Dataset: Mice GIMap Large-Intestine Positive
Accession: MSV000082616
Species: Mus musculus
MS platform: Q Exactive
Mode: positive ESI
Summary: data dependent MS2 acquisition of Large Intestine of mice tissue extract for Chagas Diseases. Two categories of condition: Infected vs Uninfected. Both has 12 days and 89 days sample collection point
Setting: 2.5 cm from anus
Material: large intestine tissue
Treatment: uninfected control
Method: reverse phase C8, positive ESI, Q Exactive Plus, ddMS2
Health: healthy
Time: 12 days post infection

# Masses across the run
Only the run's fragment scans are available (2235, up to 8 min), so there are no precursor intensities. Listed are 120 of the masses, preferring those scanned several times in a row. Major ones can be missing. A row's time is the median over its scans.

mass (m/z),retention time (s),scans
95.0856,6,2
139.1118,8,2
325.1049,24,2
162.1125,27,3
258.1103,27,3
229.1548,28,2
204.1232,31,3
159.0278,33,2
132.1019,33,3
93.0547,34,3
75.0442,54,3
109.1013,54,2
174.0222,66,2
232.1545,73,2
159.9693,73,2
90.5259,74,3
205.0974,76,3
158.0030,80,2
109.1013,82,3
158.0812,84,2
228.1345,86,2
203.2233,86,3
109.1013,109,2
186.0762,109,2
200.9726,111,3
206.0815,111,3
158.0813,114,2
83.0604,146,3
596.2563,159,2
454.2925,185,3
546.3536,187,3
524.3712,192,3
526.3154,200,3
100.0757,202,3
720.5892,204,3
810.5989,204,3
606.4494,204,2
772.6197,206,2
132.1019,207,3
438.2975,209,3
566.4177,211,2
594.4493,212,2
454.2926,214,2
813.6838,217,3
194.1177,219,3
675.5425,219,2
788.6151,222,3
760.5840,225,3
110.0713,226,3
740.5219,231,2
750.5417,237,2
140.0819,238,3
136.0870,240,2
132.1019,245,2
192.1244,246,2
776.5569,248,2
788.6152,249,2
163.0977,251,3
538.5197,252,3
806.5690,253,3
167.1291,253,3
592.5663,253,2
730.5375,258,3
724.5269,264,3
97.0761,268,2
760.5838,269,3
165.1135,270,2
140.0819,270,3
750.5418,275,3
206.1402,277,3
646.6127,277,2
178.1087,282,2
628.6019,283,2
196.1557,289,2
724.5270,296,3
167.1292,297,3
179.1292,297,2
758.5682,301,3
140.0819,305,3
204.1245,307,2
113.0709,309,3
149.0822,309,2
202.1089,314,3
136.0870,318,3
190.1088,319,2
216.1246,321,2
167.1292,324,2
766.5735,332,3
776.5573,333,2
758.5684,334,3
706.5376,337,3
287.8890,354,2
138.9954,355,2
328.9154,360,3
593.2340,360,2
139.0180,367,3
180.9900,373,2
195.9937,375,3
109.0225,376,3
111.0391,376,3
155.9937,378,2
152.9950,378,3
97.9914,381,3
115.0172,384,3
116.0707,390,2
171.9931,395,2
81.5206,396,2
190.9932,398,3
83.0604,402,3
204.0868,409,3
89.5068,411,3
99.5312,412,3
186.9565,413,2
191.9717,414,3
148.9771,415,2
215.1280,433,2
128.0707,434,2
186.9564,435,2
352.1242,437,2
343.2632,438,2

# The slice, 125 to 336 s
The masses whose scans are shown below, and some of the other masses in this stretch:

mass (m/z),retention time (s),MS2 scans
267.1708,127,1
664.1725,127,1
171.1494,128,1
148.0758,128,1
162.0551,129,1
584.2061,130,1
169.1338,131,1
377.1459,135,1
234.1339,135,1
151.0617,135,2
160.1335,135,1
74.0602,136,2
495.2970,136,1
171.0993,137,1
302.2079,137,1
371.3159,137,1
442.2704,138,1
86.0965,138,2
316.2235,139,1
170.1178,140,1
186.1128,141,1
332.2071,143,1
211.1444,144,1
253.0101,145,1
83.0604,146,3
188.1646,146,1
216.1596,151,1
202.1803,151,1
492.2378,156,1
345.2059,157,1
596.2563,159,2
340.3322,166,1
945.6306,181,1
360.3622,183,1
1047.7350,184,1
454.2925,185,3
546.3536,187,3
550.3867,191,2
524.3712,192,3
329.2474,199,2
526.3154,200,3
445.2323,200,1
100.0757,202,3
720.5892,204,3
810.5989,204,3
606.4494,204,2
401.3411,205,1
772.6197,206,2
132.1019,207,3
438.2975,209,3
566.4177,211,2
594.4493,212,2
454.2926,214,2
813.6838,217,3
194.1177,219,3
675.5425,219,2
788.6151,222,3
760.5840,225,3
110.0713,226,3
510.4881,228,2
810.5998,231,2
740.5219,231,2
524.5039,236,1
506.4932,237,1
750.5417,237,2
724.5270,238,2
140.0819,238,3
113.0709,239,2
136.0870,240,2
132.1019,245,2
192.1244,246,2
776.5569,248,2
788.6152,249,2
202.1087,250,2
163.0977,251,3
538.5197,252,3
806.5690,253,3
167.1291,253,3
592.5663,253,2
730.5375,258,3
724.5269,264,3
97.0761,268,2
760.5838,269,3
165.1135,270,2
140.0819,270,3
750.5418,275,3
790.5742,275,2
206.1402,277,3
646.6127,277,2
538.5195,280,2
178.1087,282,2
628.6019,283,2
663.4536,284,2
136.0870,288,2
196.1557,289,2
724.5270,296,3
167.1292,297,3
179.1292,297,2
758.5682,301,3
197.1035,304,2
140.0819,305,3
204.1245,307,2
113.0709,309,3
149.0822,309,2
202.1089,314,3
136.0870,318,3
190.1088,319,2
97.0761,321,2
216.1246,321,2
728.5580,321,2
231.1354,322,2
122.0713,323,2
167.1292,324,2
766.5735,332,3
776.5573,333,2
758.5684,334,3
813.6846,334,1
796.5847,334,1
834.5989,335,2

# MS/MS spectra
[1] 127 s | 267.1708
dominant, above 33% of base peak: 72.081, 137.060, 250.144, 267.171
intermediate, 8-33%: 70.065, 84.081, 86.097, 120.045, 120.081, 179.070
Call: Composition C14H23N2O3+; not identified further.
Peak formulas, by exact mass:
- m/z 70.065 C4H8N+
- m/z 72.081 C4H10N+
- m/z 84.081 C5H10N+
- m/z 86.097 C5H12N+
- m/z 120.045 C7H6NO+
- m/z 120.081 C8H10N+
- m/z 137.060 C8H9O2+
- m/z 179.070 C10H11O3+
- m/z 250.144 C14H20NO3+
- m/z 267.171 precursor

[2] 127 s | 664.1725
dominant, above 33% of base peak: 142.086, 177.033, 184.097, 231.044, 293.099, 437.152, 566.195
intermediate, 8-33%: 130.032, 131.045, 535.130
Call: Mass differences fit H3PO4 to 566.195, C5H7NO3 to 535.130. By mass alone: 142.086 C7H12NO2+. No formula scored well. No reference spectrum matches.

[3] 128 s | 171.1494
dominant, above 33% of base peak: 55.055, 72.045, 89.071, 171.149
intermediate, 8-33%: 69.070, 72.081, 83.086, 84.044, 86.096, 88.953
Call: Likely formula C9H18N2O ([M+H]+, ion C9H19N2O+).
Candidates for C9H18N2O [M+H]+, with the chance of each:
- 3-Cyclohexyl-1,1-dimethylurea, CN(C)C(=O)NC1CCCCC1: 0.22
- other: 0.78
Peak formulas, by exact mass:
- m/z 55.055 C4H7+
- m/z 69.070 C5H9+
- m/z 72.045 C3H6NO+
- m/z 72.081 C4H10N+
- m/z 83.086 C6H11+
- m/z 84.044 C4H6NO+
- m/z 86.096 C5H12N+
- m/z 89.071 C3H9N2O+
- m/z 171.149 precursor

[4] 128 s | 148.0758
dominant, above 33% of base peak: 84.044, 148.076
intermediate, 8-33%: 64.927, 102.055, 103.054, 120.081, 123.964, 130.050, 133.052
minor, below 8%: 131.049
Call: Composition C9H10NO+; not identified further.
Peak formulas, by exact mass:
- m/z 84.044 C4H6NO+
- m/z 103.054 C8H7+
- m/z 120.081 C8H10N+
- m/z 131.049 C9H7O+
- m/z 133.052 C8H7NO+•
- m/z 148.076 precursor

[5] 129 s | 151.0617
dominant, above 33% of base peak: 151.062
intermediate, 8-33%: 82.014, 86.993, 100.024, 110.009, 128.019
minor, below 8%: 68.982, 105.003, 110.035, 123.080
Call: Likely formula C6H6N4O ([M+H]+, ion C6H7N4O+).

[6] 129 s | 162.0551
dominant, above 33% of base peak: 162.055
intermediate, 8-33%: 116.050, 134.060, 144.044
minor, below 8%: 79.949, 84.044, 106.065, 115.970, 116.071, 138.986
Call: Likely formula C9H7NO2 ([M+H]+, ion C9H8NO2+).
Peak formulas, by exact mass:
- m/z 106.065 C7H8N+
- m/z 116.050 C8H6N+
- m/z 134.060 C8H8NO+
- m/z 144.044 C9H6NO+
- m/z 162.055 precursor

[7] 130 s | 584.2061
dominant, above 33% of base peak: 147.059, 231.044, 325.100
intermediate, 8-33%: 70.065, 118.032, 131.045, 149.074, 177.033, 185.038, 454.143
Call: Likely formula C21H37N5O10S2 ([M+H]+, ion C21H38N5O10S2+).
Candidates for C21H37N5O10S2 [M+H]+, with the chance of each:
- CC(C)(CO)C(O)C(=O)NCCC(=O)NCCSSCC(NC(=O)CCC(N)C(=O)O)C(=O)NCC(=O)O (in silico): 0.23
- other: 0.77
Peak formulas, by exact mass:
- m/z 70.065 C4H8N+
- m/z 118.032 C4H8NOS+
- m/z 131.045 C4H7N2O3+
- m/z 147.059 C5H11N2OS+
- m/z 149.074 C5H13N2OS+
- m/z 454.143 C15H28N5O7S2+

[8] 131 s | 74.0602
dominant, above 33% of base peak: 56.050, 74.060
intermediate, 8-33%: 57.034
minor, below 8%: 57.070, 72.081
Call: Likely formula C3H7NO ([M+H]+, ion C3H8NO+). This scan alone may not settle the call.
Candidates for C3H7NO [M+H]+, with the chance of each:
- Aminoacetone, CC(=O)CN: 0.46
- other: 0.54
Peak formulas, by exact mass:
- m/z 56.050 C3H6N+
- m/z 57.034 C3H5O+
- m/z 74.060 precursor

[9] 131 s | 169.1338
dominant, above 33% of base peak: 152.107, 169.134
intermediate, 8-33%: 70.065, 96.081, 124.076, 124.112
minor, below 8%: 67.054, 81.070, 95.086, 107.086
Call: Ion formula probably C9H17N2O+.
Peak formulas, by exact mass:
- m/z 67.054 C5H7+
- m/z 70.065 C4H8N+
- m/z 81.070 C6H9+
- m/z 95.086 C7H11+
- m/z 96.081 C6H10N+
- m/z 107.086 C8H11+
- m/z 124.076 C7H10NO+
- m/z 124.112 C8H14N+
- m/z 152.107 C9H14NO+
- m/z 169.134 precursor

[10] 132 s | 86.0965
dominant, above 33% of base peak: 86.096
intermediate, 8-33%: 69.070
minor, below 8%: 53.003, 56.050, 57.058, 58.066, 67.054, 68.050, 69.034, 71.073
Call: Composition C5H12N+; not identified further. May be an in-source fragment.
Peak formulas, by exact mass:
- m/z 56.050 C3H6N+
- m/z 58.066 C3H8N+
- m/z 69.070 C5H9+
- m/z 86.096 precursor

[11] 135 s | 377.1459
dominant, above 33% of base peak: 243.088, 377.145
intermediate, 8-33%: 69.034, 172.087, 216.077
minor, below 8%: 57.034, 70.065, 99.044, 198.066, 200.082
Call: Neutral formula C17H20N4O6 ([M+H]+); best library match Riboflavin, SMILES OCC(O)C(O)C(O)Cn1c2nc(=O)[nH]c(=O)c-2nc2cc(C)c(C)cc21. Class: Organoheterocyclic compounds > Pteridines and derivatives.
Peak formulas, by exact mass:
- m/z 57.034 C3H5O+
- m/z 69.034 C4H5O+
- m/z 99.044 C5H7O2+
- m/z 172.087 C10H10N3+
- m/z 198.066 C11H8N3O+
- m/z 200.082 C11H10N3O+
- m/z 216.077 C11H10N3O2+
- m/z 243.088 C12H11N4O2+ from *n1c2nc(=O)[nH]c(=O)c-2nc2cc(C)c(C)cc21
- m/z 377.145 precursor

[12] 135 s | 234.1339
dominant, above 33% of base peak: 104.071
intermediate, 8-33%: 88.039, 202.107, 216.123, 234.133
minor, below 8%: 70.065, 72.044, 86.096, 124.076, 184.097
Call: [M+H]+ of C10H19NO5; best candidate, uncertain: Methyl pantothenate, COC(=O)CCNC(=O)C(O)C(C)(C)CO. Class: Carboxylic acids and derivatives.
Candidates for C10H19NO5 [M+H]+, with the chance of each:
- Methyl pantothenate, COC(=O)CCNC(=O)C(O)C(C)(C)CO: 0.64
- other: 0.36
Peak formulas, by exact mass:
- m/z 70.065 C4H8N+
- m/z 72.044 C3H6NO+
- m/z 86.096 C5H12N+
- m/z 88.039 C3H6NO2+
- m/z 104.071 C4H10NO2+
- m/z 124.076 C7H10NO+
- m/z 184.097 C9H14NO3+
- m/z 202.107 C9H16NO4+
- m/z 216.123 C10H18NO4+
- m/z 234.133 precursor

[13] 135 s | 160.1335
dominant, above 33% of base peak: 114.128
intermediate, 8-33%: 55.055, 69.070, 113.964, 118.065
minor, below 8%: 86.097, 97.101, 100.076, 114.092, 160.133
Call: Composition C8H18NO2+; not identified further. Class: Carboxylic acids and derivatives.
Peak formulas, by exact mass:
- m/z 55.055 C4H7+
- m/z 69.070 C5H9+
- m/z 86.097 C5H12N+
- m/z 97.101 C7H13+
- m/z 100.076 C5H10NO+
- m/z 114.092 C6H12NO+
- m/z 114.128 C7H16N+
- m/z 160.133 precursor

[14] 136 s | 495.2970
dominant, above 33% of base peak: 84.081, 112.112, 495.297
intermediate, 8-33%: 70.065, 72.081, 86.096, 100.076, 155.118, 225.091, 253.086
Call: Likely formula C28H38N4O4 ([M+H]+, ion C28H39N4O4+). Class: Macrolactams.
Candidates for C28H38N4O4 [M+H]+, with the chance of each:
- O=C1CC2NCCCNCCCCN(CCCN1)C(=O)CCc1ccc(O)c(c1)Oc1ccc2cc1 (in silico): 0.17
- O=C1CC2NCCCNCCCCN(CCCN1)C(=O)C(Cc1ccc(O)cc1)c1cc2ccc1O (in silico): 0.03
- other: 0.80
Peak formulas, by exact mass:
- m/z 70.065 C4H8N+
- m/z 72.081 C4H10N+
- m/z 84.081 C5H10N+
- m/z 86.096 C5H12N+
- m/z 100.076 C5H10NO+
- m/z 112.112 C7H14N+
- m/z 155.118 C8H15N2O+
- m/z 225.091 C15H13O2+
- m/z 253.086 C16H13O3+
- m/z 495.297 precursor

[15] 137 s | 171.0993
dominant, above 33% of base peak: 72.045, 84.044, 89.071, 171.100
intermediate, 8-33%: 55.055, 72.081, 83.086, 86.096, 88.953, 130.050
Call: No formula scored well. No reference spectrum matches.

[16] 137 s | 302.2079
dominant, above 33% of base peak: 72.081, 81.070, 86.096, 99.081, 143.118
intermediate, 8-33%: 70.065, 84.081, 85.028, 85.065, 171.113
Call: Likely formula C14H27N3O4 ([M+H]+, ion C14H28N3O4+). This scan alone may not settle the call.
Peak formulas, by exact mass:
- m/z 70.065 C4H8N+
- m/z 72.081 C4H10N+
- m/z 81.070 C6H9+
- m/z 84.081 C5H10N+
- m/z 85.028 C4H5O2+
- m/z 85.065 C5H9O+
- m/z 86.096 C5H12N+
- m/z 99.081 C6H11O+
- m/z 143.118 C7H15N2O+
- m/z 171.113 C8H15N2O2+

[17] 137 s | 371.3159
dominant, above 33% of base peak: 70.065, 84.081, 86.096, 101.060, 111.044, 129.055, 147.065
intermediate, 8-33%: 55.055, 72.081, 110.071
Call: By mass alone: 147.065 C6H11O4+, 129.055 C6H9O3+, 111.044 C6H7O2+, 110.071 C5H8N3+, 101.060 C5H9O2+, 86.096 C5H12N+, 84.081 C5H10N+, 72.081 C4H10N+, 70.065 C4H8N+, 55.055 C4H7+. Possible markers: 110.071 (histidine immonium), 86.096 (leucine or isoleucine immonium), 84.081 (lysine or pipecolate immonium). No formula scored well. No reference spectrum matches.

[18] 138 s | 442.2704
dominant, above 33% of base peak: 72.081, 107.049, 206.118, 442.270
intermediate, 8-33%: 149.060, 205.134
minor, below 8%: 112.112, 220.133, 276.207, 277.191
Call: Likely formula C25H35N3O4 ([M+H]+, ion C25H36N3O4+). Class: Phenols.
Candidates for C25H35N3O4 [M+H]+, with the chance of each:
- NCCCCN(CCCNC(=O)CCc1ccc(O)cc1)C(=O)CCc1ccc(O)cc1 (in silico): 0.17
- O=C(CCc1ccc(O)cc1)NCCCCNCCCNC(=O)CCc1ccc(O)cc1 (in silico): 0.03
- other: 0.80
Peak formulas, by exact mass:
- m/z 72.081 C4H10N+
- m/z 107.049 C7H7O+
- m/z 112.112 C7H14N+
- m/z 149.060 C9H9O2+
- m/z 205.134 C12H17N2O+
- m/z 206.118 C12H16NO2+
- m/z 220.133 C13H18NO2+
- m/z 276.207 C16H26N3O+
- m/z 277.191 C16H25N2O2+
- m/z 442.270 precursor

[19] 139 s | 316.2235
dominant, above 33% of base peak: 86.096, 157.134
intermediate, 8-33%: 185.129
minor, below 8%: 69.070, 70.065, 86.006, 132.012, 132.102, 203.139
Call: Likely formula C15H29N3O4 ([M+H]+, ion C15H30N3O4+).
Candidates for C15H29N3O4 [M+H]+, with the chance of each:
- Ala-Ile-Ile, CCC(C)C(NC(=O)C(NC(=O)C(C)N)C(C)CC)C(=O)O: 0.08
- Ala-Ile-Leu, CCC(C)C(NC(=O)C(C)N)C(=O)NC(CC(C)C)C(=O)O: 0.06
- Ala-Leu-Ile, CCC(C)C(NC(=O)C(CC(C)C)NC(=O)C(C)N)C(=O)O: 0.05
- Ala-Leu-Leu, CC(C)CC(NC(=O)C(CC(C)C)NC(=O)C(C)N)C(=O)O: 0.03
- other: 0.78
Peak formulas, by exact mass:
- m/z 69.070 C5H9+
- m/z 86.096 C5H12N+
- m/z 132.102 C6H14NO2+
- m/z 157.134 C8H17N2O+
- m/z 185.129 C9H17N2O2+
- m/z 203.139 C9H19N2O3+

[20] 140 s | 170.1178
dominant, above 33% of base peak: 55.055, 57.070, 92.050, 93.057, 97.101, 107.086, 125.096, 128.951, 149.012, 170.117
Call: Composition C9H16NO2+; not identified further.
Peak formulas, by exact mass:
- m/z 55.055 C4H7+
- m/z 57.070 C4H9+
- m/z 92.050 C6H6N+
- m/z 93.057 C6H7N+•
- m/z 97.101 C7H13+
- m/z 107.086 C8H11+
- m/z 125.096 C8H13O+
- m/z 170.117 precursor

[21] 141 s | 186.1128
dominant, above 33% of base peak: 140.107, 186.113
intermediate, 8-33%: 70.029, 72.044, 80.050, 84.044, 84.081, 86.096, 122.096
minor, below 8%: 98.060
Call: Composition C9H16NO3+; not identified further. Class: Carboxylic acids and derivatives.
Peak formulas, by exact mass:
- m/z 70.029 C3H4NO+
- m/z 72.044 C3H6NO+
- m/z 80.050 C5H6N+
- m/z 84.044 C4H6NO+
- m/z 84.081 C5H10N+
- m/z 86.096 C5H12N+
- m/z 98.060 C5H8NO+
- m/z 122.096 C8H12N+
- m/z 140.107 C8H14NO+
- m/z 186.113 precursor

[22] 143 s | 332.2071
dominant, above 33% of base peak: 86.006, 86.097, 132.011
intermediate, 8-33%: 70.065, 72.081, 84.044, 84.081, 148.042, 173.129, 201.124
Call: Ion formula probably C16H30NO6+. This scan alone may not settle the call. Much of the strong signal is not assigned to this ion.

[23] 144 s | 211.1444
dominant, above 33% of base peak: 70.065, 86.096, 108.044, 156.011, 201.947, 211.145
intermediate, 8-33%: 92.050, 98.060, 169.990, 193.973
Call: Likely formula C11H18N2O2 ([M+H]+, ion C11H19N2O2+). Class: Carboxylic acids and derivatives. This scan alone may not settle the call.
Candidates for C11H18N2O2 [M+H]+, with the chance of each:
- Cyclo(proline-leucine), CC(C)CC1NC(=O)C2CCCN2C1=O: 0.43
- other: 0.57
Peak formulas, by exact mass:
- m/z 70.065 C4H8N+
- m/z 86.096 C5H12N+
- m/z 92.050 C6H6N+
- m/z 98.060 C5H8NO+
- m/z 108.044 C6H6NO+
- m/z 211.145 precursor

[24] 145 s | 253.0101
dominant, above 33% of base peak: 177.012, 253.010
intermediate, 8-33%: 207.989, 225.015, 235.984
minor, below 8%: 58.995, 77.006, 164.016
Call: [M+H]+ of C10H8N2O2S2; best candidate, uncertain: Oc1ccc2nc(C3=NC(O)CS3)sc2c1. Class: Benzothiazoles.
Candidates for C10H8N2O2S2 [M+H]+, with the chance of each:
- Oc1ccc2nc(C3=NC(O)CS3)sc2c1: 0.63
- Oc1cccc2sc(C3=NC(O)CS3)nc12 (in silico): 0.03
- other: 0.34
Peak formulas, by exact mass:
- m/z 58.995 C2H3S+
- m/z 164.016 C8H6NOS+
- m/z 177.012 C8H5N2OS+
- m/z 207.989 C9H6NOS2+
- m/z 225.015 C9H9N2OS2+
- m/z 235.984 C10H6NO2S2+
- m/z 253.010 precursor

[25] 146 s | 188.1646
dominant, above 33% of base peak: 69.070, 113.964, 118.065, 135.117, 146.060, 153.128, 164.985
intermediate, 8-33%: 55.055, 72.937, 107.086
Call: Composition C10H22NO2+; not identified further.
Peak formulas, by exact mass:
- m/z 55.055 C4H7+
- m/z 69.070 C5H9+
- m/z 107.086 C8H11+
- m/z 135.117 C10H15+
- m/z 153.128 C10H17O+

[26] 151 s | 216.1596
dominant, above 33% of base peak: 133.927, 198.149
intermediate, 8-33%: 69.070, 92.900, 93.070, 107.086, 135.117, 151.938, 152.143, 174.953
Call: Likely formula C11H21NO3 ([M+H]+, ion C11H22NO3+).
Peak formulas, by exact mass:
- m/z 69.070 C5H9+
- m/z 93.070 C7H9+
- m/z 107.086 C8H11+
- m/z 135.117 C10H15+
- m/z 152.143 C10H18N+
- m/z 198.149 C11H20NO2+

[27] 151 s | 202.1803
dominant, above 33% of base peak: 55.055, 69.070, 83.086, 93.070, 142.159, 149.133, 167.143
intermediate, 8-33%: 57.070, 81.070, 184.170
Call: Composition C11H24NO2+; not identified further.
Peak formulas, by exact mass:
- m/z 55.055 C4H7+
- m/z 57.070 C4H9+
- m/z 69.070 C5H9+
- m/z 81.070 C6H9+
- m/z 83.086 C6H11+
- m/z 93.070 C7H9+
- m/z 142.159 C9H20N+
- m/z 149.133 C11H17+
- m/z 167.143 C11H19O+
- m/z 184.170 C11H22NO+

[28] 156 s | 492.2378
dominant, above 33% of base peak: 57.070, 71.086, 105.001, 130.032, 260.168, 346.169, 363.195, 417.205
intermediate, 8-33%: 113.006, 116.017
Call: Likely formula C21H37N3O8S ([M+H]+, ion C21H38N3O8S+). Class: Carboxylic acids and derivatives.
Candidates for C21H37N3O8S [M+H]+, with the chance of each:
- CCCCC(CC)COC(=O)CCSCC(NC(=O)CCC(N)C(=O)O)C(=O)NCC(=O)O (in silico): 0.13
- CCCCCCCCOC(=O)CCSCC(NC(=O)CCC(N)C(=O)O)C(=O)NCC(=O)O (in silico): 0.04
- other: 0.83
Peak formulas, by exact mass:
- m/z 57.070 C4H9+
- m/z 71.086 C5H11+
- m/z 105.001 C3H5O2S+
- m/z 113.006 C5H5OS+
- m/z 116.017 C4H6NOS+
- m/z 130.032 C5H8NOS+
- m/z 260.168 C13H26NO2S+
- m/z 346.169 C16H28NO5S+
- m/z 363.195 C16H31N2O5S+
- m/z 417.205 C19H33N2O6S+

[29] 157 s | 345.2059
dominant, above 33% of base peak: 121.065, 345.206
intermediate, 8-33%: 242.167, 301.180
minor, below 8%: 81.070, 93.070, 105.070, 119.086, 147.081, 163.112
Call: Composition C21H29O4+; not identified further. Class: Steroids and steroid derivatives.
Candidates, with the chance of each:
- 21-hydroxypregn-4-ene-3,11,20-trione, CC12CCC(=O)C=C1CCC1C2C(=O)CC2(C)C(C(=O)CO)CCC12 as [M+H]+: 0.41
- COC(=O)C1CCC2C3CCC4=CC(=O)CCC4(C)C3C(=O)CC12C as [M+H]+: 0.07
- 18-Deoxyaldosterone, CC12CCC(=O)C=C1CCC1C2C2CC3(CO2)C(C(=O)CO)CCC13 as [M+H]+: 0.05
- O=C1C=C2CCC3C(CCC4(CO)C(C(=O)CO)CCC34)C2(CO)CC1 as [M+H-H2O]+: 0.03
- Formebolone, CC12C=C(C=O)C(=O)C=C1CCC1C2C(O)CC2(C)C1CCC2(C)O as [M+H]+: 0.03
- other: 0.41
Peak formulas, by exact mass:
- m/z 81.070 C6H9+
- m/z 93.070 C7H9+
- m/z 105.070 C8H9+
- m/z 119.086 C9H11+
- m/z 121.065 C8H9O+
- m/z 147.081 C10H11O+
- m/z 163.112 C11H15O+
- m/z 242.167 C17H22O+•
- m/z 301.180 C19H25O3+
- m/z 345.206 precursor

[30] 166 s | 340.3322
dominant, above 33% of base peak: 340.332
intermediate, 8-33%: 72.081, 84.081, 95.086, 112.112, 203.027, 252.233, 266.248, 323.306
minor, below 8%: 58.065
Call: Likely formula C20H41N3O ([M+H]+, ion C20H42N3O+). Class: Carboximidic acids and derivatives.
Peak formulas, by exact mass:
- m/z 58.065 C3H8N+
- m/z 72.081 C4H10N+
- m/z 84.081 C5H10N+
- m/z 95.086 C7H11+
- m/z 112.112 C7H14N+
- m/z 252.233 C16H30NO+
- m/z 266.248 C17H32NO+
- m/z 323.306 C20H39N2O+
- m/z 340.332 precursor

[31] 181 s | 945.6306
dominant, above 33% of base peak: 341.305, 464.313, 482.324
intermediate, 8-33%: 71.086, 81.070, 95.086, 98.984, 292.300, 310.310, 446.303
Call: Composition C46H95N2O13P2+; not identified further. This ion alone may not settle the call.
Peak formulas, by exact mass:
- m/z 71.086 C5H11+
- m/z 81.070 C6H9+
- m/z 95.086 C7H11+
- m/z 98.984 H4O4P+
- m/z 292.300 C20H38N+
- m/z 310.310 C20H40NO+
- m/z 341.305 C21H41O3+
- m/z 446.303 C23H45NO5P+
- m/z 464.313 C23H47NO6P+
- m/z 482.324 C23H49NO7P+

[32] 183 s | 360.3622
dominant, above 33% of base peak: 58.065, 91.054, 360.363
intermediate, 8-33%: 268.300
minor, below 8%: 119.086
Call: [M]+ of Cetalkonium (C25H46N); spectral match. CCCCCCCCCCCCCCCC[N+](C)(C)Cc1ccccc1 Branching and double-bond position are not determined by this spectrum. Belongs to Benzenoids > Benzene and substituted derivatives.
Peak formulas, by exact mass:
- m/z 58.065 C3H8N+
- m/z 91.054 C7H7+
- m/z 268.300 C18H38N+
- m/z 360.363 precursor

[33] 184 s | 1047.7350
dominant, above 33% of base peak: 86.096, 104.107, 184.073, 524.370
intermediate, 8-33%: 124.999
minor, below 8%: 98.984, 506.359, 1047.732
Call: Composition C52H109N2O14P2+; not identified further. Class: Glycerophospholipids.
Peak formulas, by exact mass:
- m/z 86.096 C5H12N+
- m/z 98.984 H4O4P+
- m/z 104.107 C5H14NO+
- m/z 124.999 C2H6O4P+
- m/z 184.073 C5H15NO4P+
- m/z 506.359 C26H53NO6P+
- m/z 1047.732 precursor

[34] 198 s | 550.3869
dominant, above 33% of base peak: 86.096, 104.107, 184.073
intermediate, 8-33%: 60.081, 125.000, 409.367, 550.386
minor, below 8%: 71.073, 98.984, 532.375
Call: Composition C28H57NO7P+; not identified further. Class: Glycerophospholipids.
Peak formulas, by exact mass:
- m/z 60.081 C3H10N+
- m/z 86.096 C5H12N+
- m/z 98.984 H4O4P+
- m/z 104.107 C5H14NO+
- m/z 125.000 C2H6O4P+
- m/z 184.073 C5H15NO4P+
- m/z 409.367 C26H49O3+
- m/z 532.375 C28H55NO6P+
- m/z 550.386 precursor

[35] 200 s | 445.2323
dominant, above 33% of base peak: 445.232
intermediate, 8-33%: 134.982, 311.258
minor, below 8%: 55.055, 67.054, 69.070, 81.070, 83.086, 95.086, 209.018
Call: Likely formula C20H39O7P ([M+Na]+, ion C20H39NaO7P+). Class: Glycerophospholipids.
Candidates for C20H39O7P [M+Na]+, with the chance of each:
- CCCCCCC=CCCCCCCCC(=O)OCC(O)COP(=O)(O)OC (in silico): 0.17
- other: 0.83
Peak formulas, by exact mass:
- m/z 55.055 C4H7+
- m/z 67.054 C5H7+
- m/z 69.070 C5H9+
- m/z 81.070 C6H9+
- m/z 83.086 C6H11+
- m/z 95.086 C7H11+
- m/z 134.982 CH5NaO4P+
- m/z 209.018 C4H11NaO6P+
- m/z 311.258 C19H35O3+
- m/z 445.232 precursor

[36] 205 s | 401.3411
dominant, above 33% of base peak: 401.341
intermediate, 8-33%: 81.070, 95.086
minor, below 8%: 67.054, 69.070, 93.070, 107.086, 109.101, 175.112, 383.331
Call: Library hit: 7-Oxocholesterol; C27H44O2; [M+H]+; CC(C)CCCC(C)C1CCC2C3C(=O)C=C4CC(O)CCC4(C)C3CCC12C. Belongs to Lipids and lipid-like molecules > Steroids and steroid derivatives.
Peak formulas, by exact mass:
- m/z 67.054 C5H7+
- m/z 69.070 C5H9+
- m/z 81.070 C6H9+
- m/z 93.070 C7H9+
- m/z 95.086 C7H11+
- m/z 107.086 C8H11+
- m/z 109.101 C8H13+
- m/z 175.112 C12H15O+
- m/z 383.331 C27H43O+
- m/z 401.341 precursor

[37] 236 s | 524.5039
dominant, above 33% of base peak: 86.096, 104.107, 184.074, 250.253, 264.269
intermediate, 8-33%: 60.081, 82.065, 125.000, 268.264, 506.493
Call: ceramide; Cer 33:1;O2; C33H65NO3; [M+H]+.
Peak formulas, by exact mass:
- m/z 82.065 C5H8N+
- m/z 250.253 C17H32N+
- m/z 264.269 C18H34N+
- m/z 268.264 C17H34NO+
- m/z 506.493 C33H64NO2+

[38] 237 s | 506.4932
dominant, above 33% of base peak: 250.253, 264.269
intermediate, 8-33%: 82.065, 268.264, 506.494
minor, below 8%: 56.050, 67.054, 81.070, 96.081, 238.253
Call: Appears at about the same time as scan 37, and together they fit one molecule, C33H65NO3, as [M+H]+ there and [M+H-H2O]+ here. The ion is then C33H64NO2+.
Peak formulas, by exact mass:
- m/z 56.050 C3H6N+
- m/z 67.054 C5H7+
- m/z 81.070 C6H9+
- m/z 82.065 C5H8N+
- m/z 96.081 C6H10N+
- m/z 238.253 C16H32N+
- m/z 250.253 C17H32N+
- m/z 264.269 C18H34N+
- m/z 268.264 C17H34NO+
- m/z 506.494 precursor

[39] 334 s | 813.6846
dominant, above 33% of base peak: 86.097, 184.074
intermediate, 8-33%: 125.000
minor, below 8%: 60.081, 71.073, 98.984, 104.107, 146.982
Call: Lipid SM 42:2;O2 (C47H93N2O6P, [M+H]+); chains and positions are not fixed.
Peak formulas, by exact mass:
- m/z 60.081 C3H10N+
- m/z 86.097 C5H12N+
- m/z 125.000 C2H6O4P+
- m/z 184.074 C5H15NO4P+

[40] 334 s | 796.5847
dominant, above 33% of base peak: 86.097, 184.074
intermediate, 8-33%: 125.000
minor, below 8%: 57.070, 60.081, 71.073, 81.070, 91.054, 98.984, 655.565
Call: Ion formula probably C45H83NO8P+.
Peak formulas, by exact mass:
- m/z 60.081 C3H10N+
- m/z 86.097 C5H12N+
- m/z 125.000 C2H6O4P+
- m/z 184.074 C5H15NO4P+

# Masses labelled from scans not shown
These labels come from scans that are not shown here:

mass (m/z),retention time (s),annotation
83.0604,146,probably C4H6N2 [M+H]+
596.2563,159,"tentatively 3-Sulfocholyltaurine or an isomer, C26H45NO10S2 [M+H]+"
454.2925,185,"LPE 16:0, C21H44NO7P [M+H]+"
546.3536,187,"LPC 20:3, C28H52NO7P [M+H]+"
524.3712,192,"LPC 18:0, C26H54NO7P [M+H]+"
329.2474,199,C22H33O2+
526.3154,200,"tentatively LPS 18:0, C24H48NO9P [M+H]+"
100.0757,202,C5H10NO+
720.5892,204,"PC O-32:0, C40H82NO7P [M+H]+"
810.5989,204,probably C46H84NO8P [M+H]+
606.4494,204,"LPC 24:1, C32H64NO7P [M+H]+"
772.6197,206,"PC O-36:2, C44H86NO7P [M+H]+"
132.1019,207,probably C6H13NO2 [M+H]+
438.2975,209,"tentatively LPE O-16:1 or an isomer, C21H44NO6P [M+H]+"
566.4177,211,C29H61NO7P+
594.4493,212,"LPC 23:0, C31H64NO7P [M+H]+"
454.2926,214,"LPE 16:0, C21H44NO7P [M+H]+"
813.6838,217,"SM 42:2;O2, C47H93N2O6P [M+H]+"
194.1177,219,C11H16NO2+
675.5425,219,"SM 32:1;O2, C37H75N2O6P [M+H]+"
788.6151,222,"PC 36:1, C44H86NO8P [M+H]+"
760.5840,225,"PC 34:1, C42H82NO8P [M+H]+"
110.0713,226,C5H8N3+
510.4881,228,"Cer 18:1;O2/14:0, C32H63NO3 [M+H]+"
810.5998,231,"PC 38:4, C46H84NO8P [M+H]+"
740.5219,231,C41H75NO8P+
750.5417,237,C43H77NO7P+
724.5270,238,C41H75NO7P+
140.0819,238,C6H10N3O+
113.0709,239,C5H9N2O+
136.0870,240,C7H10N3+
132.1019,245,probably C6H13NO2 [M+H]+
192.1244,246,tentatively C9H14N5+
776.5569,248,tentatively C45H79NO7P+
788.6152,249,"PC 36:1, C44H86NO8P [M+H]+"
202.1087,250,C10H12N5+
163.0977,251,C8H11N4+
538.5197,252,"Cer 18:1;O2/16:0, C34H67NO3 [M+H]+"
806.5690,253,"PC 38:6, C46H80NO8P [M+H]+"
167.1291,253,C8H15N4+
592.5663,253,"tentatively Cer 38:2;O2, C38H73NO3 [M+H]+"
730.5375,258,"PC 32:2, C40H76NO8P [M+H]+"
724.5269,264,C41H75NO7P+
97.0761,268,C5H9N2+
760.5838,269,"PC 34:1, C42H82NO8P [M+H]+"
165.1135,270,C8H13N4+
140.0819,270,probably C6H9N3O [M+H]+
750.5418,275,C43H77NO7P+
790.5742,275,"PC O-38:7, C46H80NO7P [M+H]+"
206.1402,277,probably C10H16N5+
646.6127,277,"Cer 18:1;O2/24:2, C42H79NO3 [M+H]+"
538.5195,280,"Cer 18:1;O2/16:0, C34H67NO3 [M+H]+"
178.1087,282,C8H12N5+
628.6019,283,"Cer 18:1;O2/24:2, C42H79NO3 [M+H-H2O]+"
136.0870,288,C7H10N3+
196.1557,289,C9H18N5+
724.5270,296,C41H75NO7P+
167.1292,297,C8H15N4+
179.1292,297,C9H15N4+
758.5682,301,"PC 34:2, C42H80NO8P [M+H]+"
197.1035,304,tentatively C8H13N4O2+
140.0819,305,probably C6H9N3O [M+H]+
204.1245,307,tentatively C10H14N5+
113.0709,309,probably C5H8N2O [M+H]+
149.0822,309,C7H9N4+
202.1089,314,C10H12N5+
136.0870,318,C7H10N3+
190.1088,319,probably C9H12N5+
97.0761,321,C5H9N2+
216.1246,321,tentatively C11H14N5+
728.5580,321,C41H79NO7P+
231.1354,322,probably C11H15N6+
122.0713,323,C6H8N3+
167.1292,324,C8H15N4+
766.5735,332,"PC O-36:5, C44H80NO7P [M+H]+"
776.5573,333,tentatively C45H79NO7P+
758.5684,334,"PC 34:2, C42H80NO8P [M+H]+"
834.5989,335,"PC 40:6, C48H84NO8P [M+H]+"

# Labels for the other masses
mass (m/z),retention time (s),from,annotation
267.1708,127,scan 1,C14H23N2O3+
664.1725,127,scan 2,unassigned
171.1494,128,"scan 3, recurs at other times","probably C9H18N2O [M+H]+ (perhaps background, or a peak's tail)"
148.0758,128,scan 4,C9H10NO+
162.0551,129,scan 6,probably C9H7NO2 [M+H]+
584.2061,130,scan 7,probably C21H37N5O10S2 [M+H]+
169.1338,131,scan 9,tentatively C9H17N2O+
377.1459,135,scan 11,"putatively Riboflavin, C17H20N4O6 [M+H]+"
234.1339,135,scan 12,"tentatively Methyl pantothenate, C10H19NO5 [M+H]+"
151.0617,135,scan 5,probably C6H6N4O [M+H]+
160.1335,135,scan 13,C8H18NO2+
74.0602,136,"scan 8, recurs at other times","probably C3H7NO [M+H]+ (perhaps background, or a peak's tail)"
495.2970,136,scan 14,probably C28H38N4O4 [M+H]+
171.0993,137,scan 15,unassigned
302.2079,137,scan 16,probably C14H27N3O4 [M+H]+
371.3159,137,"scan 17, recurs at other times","unassigned (perhaps background, or a peak's tail)"
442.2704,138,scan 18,probably C25H35N3O4 [M+H]+
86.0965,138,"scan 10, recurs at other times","C5H12N+ (perhaps background, or a peak's tail)"
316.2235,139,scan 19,probably C15H29N3O4 [M+H]+
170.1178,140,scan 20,C9H16NO2+
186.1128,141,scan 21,C9H16NO3+
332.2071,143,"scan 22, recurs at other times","tentatively C16H30NO6+ (the spectrum may be mixed) (perhaps background, or a peak's tail)"
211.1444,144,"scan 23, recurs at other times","probably C11H18N2O2 [M+H]+ (perhaps background, or a peak's tail)"
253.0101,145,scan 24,"tentatively Oc1ccc2nc(C3=NC(O)CS3)sc2c1, C10H8N2O2S2 [M+H]+"
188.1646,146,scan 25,C10H22NO2+
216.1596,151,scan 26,probably C11H21NO3 [M+H]+
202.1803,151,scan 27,C11H24NO2+
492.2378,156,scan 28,probably C21H37N3O8S [M+H]+
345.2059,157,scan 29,C21H29O4+
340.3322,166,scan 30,probably C20H41N3O [M+H]+
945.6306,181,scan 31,probably C46H95N2O13P2+
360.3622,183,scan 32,"putatively Cetalkonium or an isomer, C25H46N [M]+, usually a lab contaminant"
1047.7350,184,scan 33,C52H109N2O14P2+
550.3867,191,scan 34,C28H57NO7P+
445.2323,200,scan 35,probably C20H39O7P [M+Na]+
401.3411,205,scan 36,"putatively 7-Oxocholesterol, C27H44O2 [M+H]+"
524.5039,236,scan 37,"Cer 33:1;O2, C33H65NO3 [M+H]+"
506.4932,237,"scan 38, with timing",probably [M+H-H2O]+ of the molecule that gives 524.5039 (Cer 33:1;O2)
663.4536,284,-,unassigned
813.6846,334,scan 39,"SM 42:2;O2, C47H93N2O6P [M+H]+"
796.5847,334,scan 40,tentatively C45H83NO8P+

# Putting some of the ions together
- At 236 s, 2 masses probably come from one molecule, Cer 33:1;O2 (C33H65NO3): 524.5039 [M+H]+ and 506.4932 [M+H-H2O]+.